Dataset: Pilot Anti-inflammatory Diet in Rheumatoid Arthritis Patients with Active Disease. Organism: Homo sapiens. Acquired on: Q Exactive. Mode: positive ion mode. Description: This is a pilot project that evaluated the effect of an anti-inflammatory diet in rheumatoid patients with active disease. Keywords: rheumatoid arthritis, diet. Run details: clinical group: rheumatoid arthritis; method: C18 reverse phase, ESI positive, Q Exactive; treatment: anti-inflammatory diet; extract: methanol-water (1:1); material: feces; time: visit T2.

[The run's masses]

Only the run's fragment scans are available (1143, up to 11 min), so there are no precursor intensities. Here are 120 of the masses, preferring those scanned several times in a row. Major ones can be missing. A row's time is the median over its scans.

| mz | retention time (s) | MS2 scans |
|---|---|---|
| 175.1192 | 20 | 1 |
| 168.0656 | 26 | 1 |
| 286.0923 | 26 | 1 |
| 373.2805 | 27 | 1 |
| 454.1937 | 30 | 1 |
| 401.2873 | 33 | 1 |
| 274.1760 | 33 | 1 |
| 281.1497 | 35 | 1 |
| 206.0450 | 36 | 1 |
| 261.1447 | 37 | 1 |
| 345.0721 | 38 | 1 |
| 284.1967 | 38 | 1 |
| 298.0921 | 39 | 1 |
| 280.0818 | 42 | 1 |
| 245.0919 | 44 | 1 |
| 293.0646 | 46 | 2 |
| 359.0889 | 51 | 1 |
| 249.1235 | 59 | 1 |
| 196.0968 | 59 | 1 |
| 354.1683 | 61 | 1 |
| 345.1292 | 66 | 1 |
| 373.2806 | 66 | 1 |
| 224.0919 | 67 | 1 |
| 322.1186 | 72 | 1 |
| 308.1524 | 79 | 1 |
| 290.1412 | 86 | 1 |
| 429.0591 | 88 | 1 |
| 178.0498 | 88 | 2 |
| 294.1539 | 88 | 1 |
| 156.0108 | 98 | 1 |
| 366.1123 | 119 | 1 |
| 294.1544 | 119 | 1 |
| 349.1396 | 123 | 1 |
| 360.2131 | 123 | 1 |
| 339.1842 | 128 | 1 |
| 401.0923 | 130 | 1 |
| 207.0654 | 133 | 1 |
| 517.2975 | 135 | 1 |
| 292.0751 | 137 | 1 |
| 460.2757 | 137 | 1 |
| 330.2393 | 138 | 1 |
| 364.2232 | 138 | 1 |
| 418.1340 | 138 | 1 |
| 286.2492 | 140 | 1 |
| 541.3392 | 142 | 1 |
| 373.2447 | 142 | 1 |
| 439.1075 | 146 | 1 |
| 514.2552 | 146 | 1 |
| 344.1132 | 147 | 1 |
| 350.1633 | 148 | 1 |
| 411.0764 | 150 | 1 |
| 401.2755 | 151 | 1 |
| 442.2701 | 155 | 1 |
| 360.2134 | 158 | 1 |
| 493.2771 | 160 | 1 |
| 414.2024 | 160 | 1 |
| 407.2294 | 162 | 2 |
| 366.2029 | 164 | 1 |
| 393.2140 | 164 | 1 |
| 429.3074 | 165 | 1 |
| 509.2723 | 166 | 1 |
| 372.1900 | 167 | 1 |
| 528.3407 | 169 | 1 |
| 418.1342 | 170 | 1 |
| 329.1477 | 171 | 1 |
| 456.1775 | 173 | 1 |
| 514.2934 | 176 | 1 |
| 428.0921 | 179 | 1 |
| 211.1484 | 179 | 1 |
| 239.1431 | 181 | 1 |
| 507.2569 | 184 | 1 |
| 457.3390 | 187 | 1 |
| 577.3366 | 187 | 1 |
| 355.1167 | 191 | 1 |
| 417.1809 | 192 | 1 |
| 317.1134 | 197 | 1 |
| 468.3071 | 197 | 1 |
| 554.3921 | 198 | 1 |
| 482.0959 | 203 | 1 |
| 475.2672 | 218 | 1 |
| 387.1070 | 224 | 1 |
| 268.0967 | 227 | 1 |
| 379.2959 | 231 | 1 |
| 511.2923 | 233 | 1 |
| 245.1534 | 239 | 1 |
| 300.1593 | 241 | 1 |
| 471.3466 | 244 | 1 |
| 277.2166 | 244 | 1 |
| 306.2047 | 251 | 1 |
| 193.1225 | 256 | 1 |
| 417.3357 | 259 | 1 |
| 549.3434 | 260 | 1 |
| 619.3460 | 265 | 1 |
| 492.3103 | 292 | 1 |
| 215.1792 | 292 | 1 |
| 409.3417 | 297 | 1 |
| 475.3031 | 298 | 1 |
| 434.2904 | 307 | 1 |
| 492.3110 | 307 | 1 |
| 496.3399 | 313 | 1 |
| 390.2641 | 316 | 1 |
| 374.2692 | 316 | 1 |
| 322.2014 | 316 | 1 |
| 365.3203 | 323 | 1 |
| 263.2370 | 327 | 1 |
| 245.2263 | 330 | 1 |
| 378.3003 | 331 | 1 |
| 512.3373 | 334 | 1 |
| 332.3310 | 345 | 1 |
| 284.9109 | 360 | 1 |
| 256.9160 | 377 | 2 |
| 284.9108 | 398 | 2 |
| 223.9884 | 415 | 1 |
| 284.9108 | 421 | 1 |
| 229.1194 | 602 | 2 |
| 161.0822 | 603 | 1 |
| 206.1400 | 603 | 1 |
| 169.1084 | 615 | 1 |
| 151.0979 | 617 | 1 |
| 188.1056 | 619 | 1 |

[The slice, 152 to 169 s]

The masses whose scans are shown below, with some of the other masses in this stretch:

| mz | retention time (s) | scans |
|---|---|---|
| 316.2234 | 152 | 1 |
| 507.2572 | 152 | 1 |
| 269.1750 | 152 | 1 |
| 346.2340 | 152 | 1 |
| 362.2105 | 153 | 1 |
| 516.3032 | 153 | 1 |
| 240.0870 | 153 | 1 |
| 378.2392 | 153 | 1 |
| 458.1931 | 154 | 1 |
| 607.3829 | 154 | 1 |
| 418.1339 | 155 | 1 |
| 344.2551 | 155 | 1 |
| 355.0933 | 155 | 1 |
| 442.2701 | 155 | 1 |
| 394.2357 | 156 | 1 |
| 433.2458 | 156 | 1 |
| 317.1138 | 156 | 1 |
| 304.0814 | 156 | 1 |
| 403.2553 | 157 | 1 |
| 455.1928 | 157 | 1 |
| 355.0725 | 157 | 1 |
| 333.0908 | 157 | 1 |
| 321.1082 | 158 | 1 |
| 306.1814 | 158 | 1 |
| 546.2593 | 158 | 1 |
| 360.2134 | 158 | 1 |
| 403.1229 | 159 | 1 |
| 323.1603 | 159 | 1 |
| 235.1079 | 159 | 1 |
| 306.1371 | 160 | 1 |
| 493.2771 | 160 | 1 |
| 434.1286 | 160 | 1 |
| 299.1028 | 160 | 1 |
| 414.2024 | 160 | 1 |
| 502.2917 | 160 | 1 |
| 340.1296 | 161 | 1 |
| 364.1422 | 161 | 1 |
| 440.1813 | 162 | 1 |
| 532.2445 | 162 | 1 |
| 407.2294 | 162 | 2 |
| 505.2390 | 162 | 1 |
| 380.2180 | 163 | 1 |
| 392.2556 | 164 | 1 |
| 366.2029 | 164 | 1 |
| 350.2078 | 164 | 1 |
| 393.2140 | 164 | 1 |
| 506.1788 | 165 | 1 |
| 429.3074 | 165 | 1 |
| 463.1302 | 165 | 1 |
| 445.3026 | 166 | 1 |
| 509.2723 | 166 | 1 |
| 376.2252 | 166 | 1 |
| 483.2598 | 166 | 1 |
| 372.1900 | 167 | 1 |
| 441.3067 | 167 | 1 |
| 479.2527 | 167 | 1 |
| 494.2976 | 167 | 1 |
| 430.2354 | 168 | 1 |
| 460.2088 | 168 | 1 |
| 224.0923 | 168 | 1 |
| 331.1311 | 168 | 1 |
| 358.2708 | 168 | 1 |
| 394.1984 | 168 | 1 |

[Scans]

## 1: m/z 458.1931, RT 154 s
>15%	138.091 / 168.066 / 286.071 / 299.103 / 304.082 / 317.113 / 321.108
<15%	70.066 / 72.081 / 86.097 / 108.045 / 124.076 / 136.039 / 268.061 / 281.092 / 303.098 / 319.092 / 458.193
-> Tentative composition C23H28N3O7+.

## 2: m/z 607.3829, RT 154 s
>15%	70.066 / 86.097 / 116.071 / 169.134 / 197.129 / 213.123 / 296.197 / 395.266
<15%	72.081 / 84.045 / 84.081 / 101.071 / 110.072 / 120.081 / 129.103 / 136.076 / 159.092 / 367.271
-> Tentatively CC(C)C(NC(=O)C1CCCN1)C(=O)NC(C(=O)NC(C(=O)N1CCCC1C(=O)N1CCCC1C(=O)O)C(C)C)C(C)C or a related isomer (C30H50N6O7, [M+H]+).

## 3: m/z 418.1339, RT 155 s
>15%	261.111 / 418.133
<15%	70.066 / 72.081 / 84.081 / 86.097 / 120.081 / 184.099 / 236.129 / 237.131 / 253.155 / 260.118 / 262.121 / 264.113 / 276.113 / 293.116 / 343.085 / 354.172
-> Small ions: 86.097 C5H12N+, 72.081 C4H10N+, 70.066 C4H8N+.

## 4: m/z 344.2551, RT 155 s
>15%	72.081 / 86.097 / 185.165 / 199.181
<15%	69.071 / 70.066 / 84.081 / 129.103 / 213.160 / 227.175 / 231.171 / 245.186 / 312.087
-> Assigned product ions: 199.181 C11H23N2O+, 185.165 C10H21N2O+, 86.097 C5H12N+, 72.081 C4H10N+. Tentatively Val-Leu-Ile, CCC(C)C(NC(=O)C(CC(C)C)NC(=O)C(N)C(C)C)C(=O)O or a related isomer (C17H33N3O4, [M+H]+).

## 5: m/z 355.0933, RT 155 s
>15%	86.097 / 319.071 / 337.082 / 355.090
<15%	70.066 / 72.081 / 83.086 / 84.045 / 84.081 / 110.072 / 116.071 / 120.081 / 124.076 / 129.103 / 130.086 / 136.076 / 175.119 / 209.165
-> Small ions: 120.081 C8H10N+, 86.097 C5H12N+, 84.081 C5H10N+, 72.081 C4H10N+, 70.066 C4H8N+. Commonly read as 86.097 (leucine or isoleucine immonium), though other structures fit. Tentative formulas, best first: C18H15N2O6+, score 0.41.

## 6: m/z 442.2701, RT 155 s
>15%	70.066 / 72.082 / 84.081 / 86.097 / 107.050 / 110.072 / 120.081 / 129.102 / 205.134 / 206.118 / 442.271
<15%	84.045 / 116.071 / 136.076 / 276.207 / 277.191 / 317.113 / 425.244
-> C25H36N3O4+; most likely C25H35N3O4 as [M+H]+. No structure assigned.
Ranked candidates for C25H35N3O4 [M+H]+:
- NCCCCN(CCCNC(=O)CCc1ccc(O)cc1)C(=O)CCc1ccc(O)cc1 (in silico), p=0.09
- O=C(CCc1ccc(O)cc1)NCCCCNCCCNC(=O)CCc1ccc(O)cc1 (in silico), p=0.05
- not listed, p=0.86

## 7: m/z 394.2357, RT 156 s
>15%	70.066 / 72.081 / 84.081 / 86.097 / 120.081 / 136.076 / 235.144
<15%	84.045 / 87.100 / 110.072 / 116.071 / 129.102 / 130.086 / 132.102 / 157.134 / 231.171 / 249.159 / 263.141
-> C20H32N3O5+; most likely C20H31N3O5 as [M+H]+. No structure assigned.

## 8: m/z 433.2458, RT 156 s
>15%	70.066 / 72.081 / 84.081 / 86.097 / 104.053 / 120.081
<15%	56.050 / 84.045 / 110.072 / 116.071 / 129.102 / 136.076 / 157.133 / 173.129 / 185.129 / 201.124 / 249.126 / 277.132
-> Small ions: 120.081 C8H10N+, 86.097 C5H12N+, 84.081 C5H10N+, 72.081 C4H10N+, 70.066 C4H8N+. Commonly read as 120.081 (phenylalanine immonium), 86.097 (leucine or isoleucine immonium), 84.081 (lysine or pipecolate immonium), though other structures fit.

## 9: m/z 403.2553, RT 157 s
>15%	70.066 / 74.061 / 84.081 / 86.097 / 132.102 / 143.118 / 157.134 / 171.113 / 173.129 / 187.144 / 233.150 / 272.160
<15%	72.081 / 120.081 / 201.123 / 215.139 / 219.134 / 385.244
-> Fragment formulas: 233.150 C10H21N2O4+, 143.118 C7H15N2O+, 86.097 C5H12N+. C18H35N4O6+; most likely C18H34N4O6 as [M+H]+. No structure assigned.

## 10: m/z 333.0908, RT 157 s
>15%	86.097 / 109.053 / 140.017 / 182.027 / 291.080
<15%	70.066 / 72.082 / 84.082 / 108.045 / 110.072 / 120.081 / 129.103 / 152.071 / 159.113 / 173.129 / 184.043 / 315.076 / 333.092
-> C16H17N2O4S+; most likely C16H16N2O4S as [M+H]+. No structure assigned.

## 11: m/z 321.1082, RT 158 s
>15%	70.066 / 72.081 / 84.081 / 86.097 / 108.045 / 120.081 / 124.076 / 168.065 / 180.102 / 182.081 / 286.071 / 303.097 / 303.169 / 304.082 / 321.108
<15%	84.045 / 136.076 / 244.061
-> The ion is C15H17N2O6+.

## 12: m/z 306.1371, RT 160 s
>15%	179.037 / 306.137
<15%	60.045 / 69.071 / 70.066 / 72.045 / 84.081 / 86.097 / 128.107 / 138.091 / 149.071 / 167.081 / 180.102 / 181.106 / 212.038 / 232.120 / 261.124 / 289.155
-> C16H21ClN3O+; most likely C16H20ClN3O as [M+H]+. No structure assigned. Class: Quinolines and derivatives.
Ranked candidates for C16H20ClN3O [M+H]+:
- CC(=O)NCCCC(C)Nc1ccnc2cc(Cl)ccc12, p=0.24
- CC(=O)NCCCCCNc1ccnc2cc(Cl)ccc12 (in silico), p=0.03
- not listed, p=0.73

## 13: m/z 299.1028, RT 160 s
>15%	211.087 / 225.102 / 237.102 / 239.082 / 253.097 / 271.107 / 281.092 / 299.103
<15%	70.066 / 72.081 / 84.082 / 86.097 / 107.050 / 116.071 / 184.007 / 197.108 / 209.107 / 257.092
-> The ion is C16H15N2O4+.

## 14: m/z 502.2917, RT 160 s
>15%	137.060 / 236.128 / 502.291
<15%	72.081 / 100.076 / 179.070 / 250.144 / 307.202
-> Assigned product ions: 250.144 C14H20NO3+, 236.128 C13H18NO3+, 179.070 C10H11O3+, 137.060 C8H9O2+, 100.076 C5H10NO+, 72.081 C4H10N+. The ion is C27H40N3O6+. Class: Phenols.

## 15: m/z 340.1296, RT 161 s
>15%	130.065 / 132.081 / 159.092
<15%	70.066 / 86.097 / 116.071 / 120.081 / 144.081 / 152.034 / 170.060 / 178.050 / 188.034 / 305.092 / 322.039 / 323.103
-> C18H18N3O4+; most likely C18H17N3O4 as [M+H]+. No structure assigned.
Ranked candidates for C18H17N3O4 [M+H]+:
- NC(Cc1c[nH]c2ccccc12)C(=O)Nc1ccc(O)c(C(=O)O)c1 (in silico), p=0.22
- not listed, p=0.78

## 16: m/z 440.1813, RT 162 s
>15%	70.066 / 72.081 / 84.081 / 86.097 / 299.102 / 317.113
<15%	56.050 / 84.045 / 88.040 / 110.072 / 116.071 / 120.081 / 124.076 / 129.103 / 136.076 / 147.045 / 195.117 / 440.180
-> Tentative composition C23H26N3O6+. Another ion of the same compound would help confirm this.

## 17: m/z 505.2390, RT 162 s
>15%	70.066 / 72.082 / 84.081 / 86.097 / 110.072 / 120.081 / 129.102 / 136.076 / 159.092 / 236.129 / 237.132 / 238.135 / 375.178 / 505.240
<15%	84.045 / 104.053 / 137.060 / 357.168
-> Small ions: 159.092 C10H11N2+, 136.076 C8H10NO+, 86.097 C5H12N+, 84.081 C5H10N+, 70.066 C4H8N+. Commonly read as 159.092 (tryptophan immonium), 136.076 (tyrosine immonium), 86.097 (leucine or isoleucine immonium), though other structures fit.

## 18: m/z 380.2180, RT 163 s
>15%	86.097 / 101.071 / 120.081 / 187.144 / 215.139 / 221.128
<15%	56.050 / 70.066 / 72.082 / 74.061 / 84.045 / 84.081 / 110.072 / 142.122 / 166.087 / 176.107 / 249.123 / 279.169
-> Assigned ions: 221.128 C12H17N2O2+, 187.144 C9H19N2O2+, 86.097 C5H12N+. C19H30N3O5+; most likely C19H29N3O5 as [M+H]+. No structure assigned. Class: Polypeptides.
Ranked candidates for C19H29N3O5 [M+H]+:
- Thr-Phe-Ile, CCC(C)C(NC(=O)C(Cc1ccccc1)NC(=O)C(N)C(C)O)C(=O)O, p=0.16
- Thr-Phe-Leu, CC(C)CC(NC(=O)C(Cc1ccccc1)NC(=O)C(N)C(C)O)C(=O)O, p=0.05
- not listed, p=0.79

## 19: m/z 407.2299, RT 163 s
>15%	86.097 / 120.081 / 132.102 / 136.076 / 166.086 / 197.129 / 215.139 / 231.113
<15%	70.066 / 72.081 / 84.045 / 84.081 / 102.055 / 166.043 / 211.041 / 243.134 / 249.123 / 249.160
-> Tentatively Gln-Leu-Phe, CC(C)CC(NC(=O)C(N)CCC(N)=O)C(=O)NC(Cc1ccccc1)C(=O)O or a related isomer (C20H30N4O5, [M+H]+).

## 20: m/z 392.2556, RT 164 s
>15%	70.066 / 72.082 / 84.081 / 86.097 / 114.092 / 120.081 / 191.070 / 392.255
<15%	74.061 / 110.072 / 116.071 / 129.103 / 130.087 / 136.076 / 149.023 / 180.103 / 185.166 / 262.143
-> Peaks explained: 191.070 C11H11O3+, 114.092 C6H12NO+, 86.097 C5H12N+, 70.066 C4H8N+. Tentative composition C21H34N3O4+.

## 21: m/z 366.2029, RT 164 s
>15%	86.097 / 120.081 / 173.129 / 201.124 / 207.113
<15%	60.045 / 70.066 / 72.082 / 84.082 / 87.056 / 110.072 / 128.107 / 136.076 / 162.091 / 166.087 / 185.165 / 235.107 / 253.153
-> Tentatively Ser-Leu-Phe, CC(C)CC(NC(=O)C(N)CO)C(=O)NC(Cc1ccccc1)C(=O)O or a related isomer (C18H27N3O5, [M+H]+).
Ranked candidates for C18H27N3O5 [M+H]+:
- Ser-Leu-Phe, CC(C)CC(NC(=O)C(N)CO)C(=O)NC(Cc1ccccc1)C(=O)O, p=0.26
- Ser-Ile-Phe, CCC(C)C(NC(=O)C(N)CO)C(=O)NC(Cc1ccccc1)C(=O)O, p=0.07
- not listed, p=0.67

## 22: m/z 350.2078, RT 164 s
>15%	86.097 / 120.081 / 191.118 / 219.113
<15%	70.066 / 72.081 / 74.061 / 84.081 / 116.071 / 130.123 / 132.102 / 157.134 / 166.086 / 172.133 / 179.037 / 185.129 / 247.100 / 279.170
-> C18H28N3O4+; most likely C18H27N3O4 as [M+H]+. No structure assigned.
Ranked candidates for C18H27N3O4 [M+H]+:
- Ala-Phe-Leu, CC(C)CC(NC(=O)C(Cc1ccccc1)NC(=O)C(C)N)C(=O)O, p=0.16
- Ala-Phe-Ile, CCC(C)C(NC(=O)C(Cc1ccccc1)NC(=O)C(C)N)C(=O)O, p=0.12
- not listed, p=0.72

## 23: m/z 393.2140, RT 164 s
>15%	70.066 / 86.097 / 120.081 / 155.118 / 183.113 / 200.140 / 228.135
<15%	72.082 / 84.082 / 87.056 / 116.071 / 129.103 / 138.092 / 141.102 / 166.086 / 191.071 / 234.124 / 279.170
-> Tentatively Asn-Ile-Phe, CCC(C)C(NC(=O)C(N)CC(N)=O)C(=O)NC(Cc1ccccc1)C(=O)O or a related isomer (C19H28N4O5, [M+H]+).
Ranked candidates for C19H28N4O5 [M+H]+:
- Asn-Ile-Phe, CCC(C)C(NC(=O)C(N)CC(N)=O)C(=O)NC(Cc1ccccc1)C(=O)O, p=0.09
- Asn-Leu-Phe, CC(C)CC(NC(=O)C(N)CC(N)=O)C(=O)NC(Cc1ccccc1)C(=O)O, p=0.08
- not listed, p=0.83

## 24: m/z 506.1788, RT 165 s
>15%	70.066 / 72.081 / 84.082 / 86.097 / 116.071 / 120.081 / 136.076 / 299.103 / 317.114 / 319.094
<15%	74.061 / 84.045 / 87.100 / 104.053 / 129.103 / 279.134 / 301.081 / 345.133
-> Small ions: 120.081 C8H10N+, 86.097 C5H12N+, 84.082 C5H10N+, 72.081 C4H10N+, 70.066 C4H8N+. Commonly read as 120.081 (phenylalanine immonium), 86.097 (leucine or isoleucine immonium), 84.082 (lysine or pipecolate immonium), though other structures fit.

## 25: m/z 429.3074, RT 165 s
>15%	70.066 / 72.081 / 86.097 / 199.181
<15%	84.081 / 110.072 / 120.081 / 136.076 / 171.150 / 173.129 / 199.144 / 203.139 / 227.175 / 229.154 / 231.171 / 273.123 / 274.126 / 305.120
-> C21H41N4O5+; most likely C21H40N4O5 as [M+H]+. No structure assigned.

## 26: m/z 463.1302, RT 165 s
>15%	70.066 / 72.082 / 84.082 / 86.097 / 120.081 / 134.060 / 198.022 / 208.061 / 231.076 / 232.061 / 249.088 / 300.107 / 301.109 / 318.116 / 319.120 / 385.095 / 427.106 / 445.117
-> Tentative composition C20H23N4O7S+. This scan alone may not settle the call.

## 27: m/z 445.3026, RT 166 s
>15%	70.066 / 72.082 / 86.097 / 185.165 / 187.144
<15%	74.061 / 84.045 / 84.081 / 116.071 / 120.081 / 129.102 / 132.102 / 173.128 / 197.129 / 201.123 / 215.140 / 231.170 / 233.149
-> Assigned product ions: 187.144 C9H19N2O2+, 86.097 C5H12N+, 72.082 C4H10N+, 70.066 C4H8N+. C21H41N4O6+; most likely C21H40N4O6 as [M+H]+. No structure assigned.

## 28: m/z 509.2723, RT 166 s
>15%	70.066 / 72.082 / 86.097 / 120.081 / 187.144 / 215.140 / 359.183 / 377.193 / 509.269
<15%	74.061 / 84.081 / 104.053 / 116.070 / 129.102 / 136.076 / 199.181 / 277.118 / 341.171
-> Small ions: 136.076 C8H10NO+, 129.102 C6H13N2O+, 120.081 C8H10N+, 86.097 C5H12N+, 84.081 C5H10N+. Commonly read as 136.076 (tyrosine immonium), 120.081 (phenylalanine immonium), 86.097 (leucine or isoleucine immonium), though other structures fit.

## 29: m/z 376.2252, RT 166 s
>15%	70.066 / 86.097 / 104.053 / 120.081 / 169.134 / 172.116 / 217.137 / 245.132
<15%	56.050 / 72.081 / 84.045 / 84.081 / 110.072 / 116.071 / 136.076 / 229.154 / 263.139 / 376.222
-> Small ions: 169.134 C9H17N2O+, 120.081 C8H10N+, 86.097 C5H12N+, 84.081 C5H10N+, 70.066 C4H8N+. Commonly read as 120.081 (phenylalanine immonium), 86.097 (leucine or isoleucine immonium), 70.066 (proline immonium), though other structures fit. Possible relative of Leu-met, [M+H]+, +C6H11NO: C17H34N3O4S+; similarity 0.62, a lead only.

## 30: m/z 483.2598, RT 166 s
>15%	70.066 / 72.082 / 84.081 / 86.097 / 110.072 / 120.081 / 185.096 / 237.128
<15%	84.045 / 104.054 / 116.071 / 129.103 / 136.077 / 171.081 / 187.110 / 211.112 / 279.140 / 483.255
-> Comes out with scan 27, and together they fit one molecule, C21H40N4O6, as [M+H]+ there and [M+K]+ here. Going by this scan only: Small ions: 120.081 C8H10N+, 110.072 C5H8N3+, 86.097 C5H12N+, 84.081 C5H10N+, 72.082 C4H10N+. Commonly read as 120.081 (phenylalanine immonium), 110.072 (histidine immonium), 86.097 (leucine or isoleucine immonium), though other structures fit.

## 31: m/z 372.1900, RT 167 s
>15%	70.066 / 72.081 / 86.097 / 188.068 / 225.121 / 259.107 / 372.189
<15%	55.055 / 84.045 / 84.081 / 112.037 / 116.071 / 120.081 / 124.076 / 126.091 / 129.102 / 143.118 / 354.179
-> Appears at about the same time as scan 22, and the two masses fit one molecule, C18H27N3O4, as [M+H]+ there and [M+Na]+ here. Losses from the precursor: H2O to 354.179. Tentatively Ala-Leu-Phe, CC(C)CC(NC(=O)C(C)N)C(=O)NC(Cc1ccccc1)C(=O)O or a related isomer (C18H27N3O4, [M+Na]+). Another ion of the same compound would help confirm this.

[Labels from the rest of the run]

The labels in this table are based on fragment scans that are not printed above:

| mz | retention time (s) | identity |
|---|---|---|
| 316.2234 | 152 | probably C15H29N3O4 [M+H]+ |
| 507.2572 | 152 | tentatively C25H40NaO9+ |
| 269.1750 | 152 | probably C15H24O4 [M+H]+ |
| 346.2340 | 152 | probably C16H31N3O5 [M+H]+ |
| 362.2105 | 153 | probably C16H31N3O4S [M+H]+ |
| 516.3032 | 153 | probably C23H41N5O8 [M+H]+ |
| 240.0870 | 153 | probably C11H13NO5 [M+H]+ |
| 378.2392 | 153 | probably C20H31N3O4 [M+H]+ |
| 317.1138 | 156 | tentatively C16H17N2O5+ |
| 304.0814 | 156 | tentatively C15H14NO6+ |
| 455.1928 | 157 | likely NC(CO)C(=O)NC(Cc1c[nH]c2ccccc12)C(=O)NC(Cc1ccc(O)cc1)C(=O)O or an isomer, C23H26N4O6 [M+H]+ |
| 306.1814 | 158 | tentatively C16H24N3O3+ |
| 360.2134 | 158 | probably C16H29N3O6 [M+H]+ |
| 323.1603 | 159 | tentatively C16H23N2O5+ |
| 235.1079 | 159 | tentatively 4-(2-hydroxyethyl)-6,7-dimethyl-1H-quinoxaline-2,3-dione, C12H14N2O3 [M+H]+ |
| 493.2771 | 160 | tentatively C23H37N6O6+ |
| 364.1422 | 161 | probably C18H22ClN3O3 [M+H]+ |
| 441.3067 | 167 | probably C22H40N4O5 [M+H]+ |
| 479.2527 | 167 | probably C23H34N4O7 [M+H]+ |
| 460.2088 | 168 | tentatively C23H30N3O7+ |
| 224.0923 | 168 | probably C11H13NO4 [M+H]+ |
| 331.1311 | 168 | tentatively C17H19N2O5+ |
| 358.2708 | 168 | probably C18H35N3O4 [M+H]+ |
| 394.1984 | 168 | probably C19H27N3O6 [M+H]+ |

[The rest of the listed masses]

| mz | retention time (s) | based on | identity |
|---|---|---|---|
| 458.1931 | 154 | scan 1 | tentatively C23H28N3O7+ |
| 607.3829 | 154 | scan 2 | tentatively CC(C)C(NC(=O)C1CCCN1)C(=O)NC(C(=O)NC(C(=O)N1CCCC1C(=O)N1CCCC1C(=O)O)C(C)C)C(C)C or an isomer, C30H50N6O7 [M+H]+ |
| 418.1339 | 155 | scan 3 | unknown |
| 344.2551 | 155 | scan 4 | tentatively Val-Leu-Ile or an isomer, C17H33N3O4 [M+H]+ |
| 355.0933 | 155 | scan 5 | unknown |
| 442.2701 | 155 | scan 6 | probably C25H35N3O4 [M+H]+ |
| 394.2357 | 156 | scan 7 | probably C20H31N3O5 [M+H]+ |
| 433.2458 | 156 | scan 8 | unknown |
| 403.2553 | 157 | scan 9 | probably C18H34N4O6 [M+H]+ |
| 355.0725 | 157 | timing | probably [M+Na]+ of the molecule that gives 333.0908 (C16H16N2O4S) |
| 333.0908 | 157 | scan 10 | probably C16H16N2O4S [M+H]+ |
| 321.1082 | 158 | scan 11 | C15H17N2O6+ |
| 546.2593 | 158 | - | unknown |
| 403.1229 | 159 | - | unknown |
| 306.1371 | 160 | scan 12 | probably C16H20ClN3O [M+H]+ |
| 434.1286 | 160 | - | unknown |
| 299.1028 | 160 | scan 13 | C16H15N2O4+ |
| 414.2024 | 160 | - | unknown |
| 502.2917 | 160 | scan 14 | C27H40N3O6+ |
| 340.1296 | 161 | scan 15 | probably C18H17N3O4 [M+H]+ |
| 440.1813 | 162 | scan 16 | tentatively C23H26N3O6+ |
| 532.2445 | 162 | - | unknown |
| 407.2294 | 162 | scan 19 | tentatively Gln-Leu-Phe or an isomer, C20H30N4O5 [M+H]+ |
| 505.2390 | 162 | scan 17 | unknown |
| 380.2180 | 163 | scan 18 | probably C19H29N3O5 [M+H]+ |
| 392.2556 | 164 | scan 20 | tentatively C21H34N3O4+ |
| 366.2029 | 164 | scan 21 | tentatively Ser-Leu-Phe or an isomer, C18H27N3O5 [M+H]+ |
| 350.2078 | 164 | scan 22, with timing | probably [M+H]+ of the molecule that gives 372.1900 (tentatively Ala-Leu-Phe or an isomer) |
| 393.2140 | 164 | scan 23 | tentatively Asn-Ile-Phe or an isomer, C19H28N4O5 [M+H]+ |
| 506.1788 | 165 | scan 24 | unknown |
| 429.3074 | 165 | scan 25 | probably C21H40N4O5 [M+H]+ |
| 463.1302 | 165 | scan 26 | tentatively C20H23N4O7S+ |
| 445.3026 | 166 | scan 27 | probably C21H40N4O6 [M+H]+ |
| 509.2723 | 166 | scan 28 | unknown |
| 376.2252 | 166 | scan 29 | unknown |
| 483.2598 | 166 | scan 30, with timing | probably [M+K]+ of the molecule that gives 445.3026 (C21H40N4O6) |
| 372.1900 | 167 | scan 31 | tentatively Ala-Leu-Phe or an isomer, C18H27N3O4 [M+Na]+ |
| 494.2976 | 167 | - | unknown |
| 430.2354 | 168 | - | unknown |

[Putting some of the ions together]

- At 157 s, 2 masses probably come from one molecule, C16H16N2O4S: 333.0908 [M+H]+ and 355.0725 [M+Na]+.
- At 166 s, 2 masses probably come from one molecule, C21H40N4O6: 445.3026 [M+H]+ and 483.2598 [M+K]+.
- At 167 s, 2 masses probably come from one molecule, tentatively Ala-Leu-Phe or an isomer (C18H27N3O4): 372.1900 [M+Na]+ and 350.2078 [M+H]+.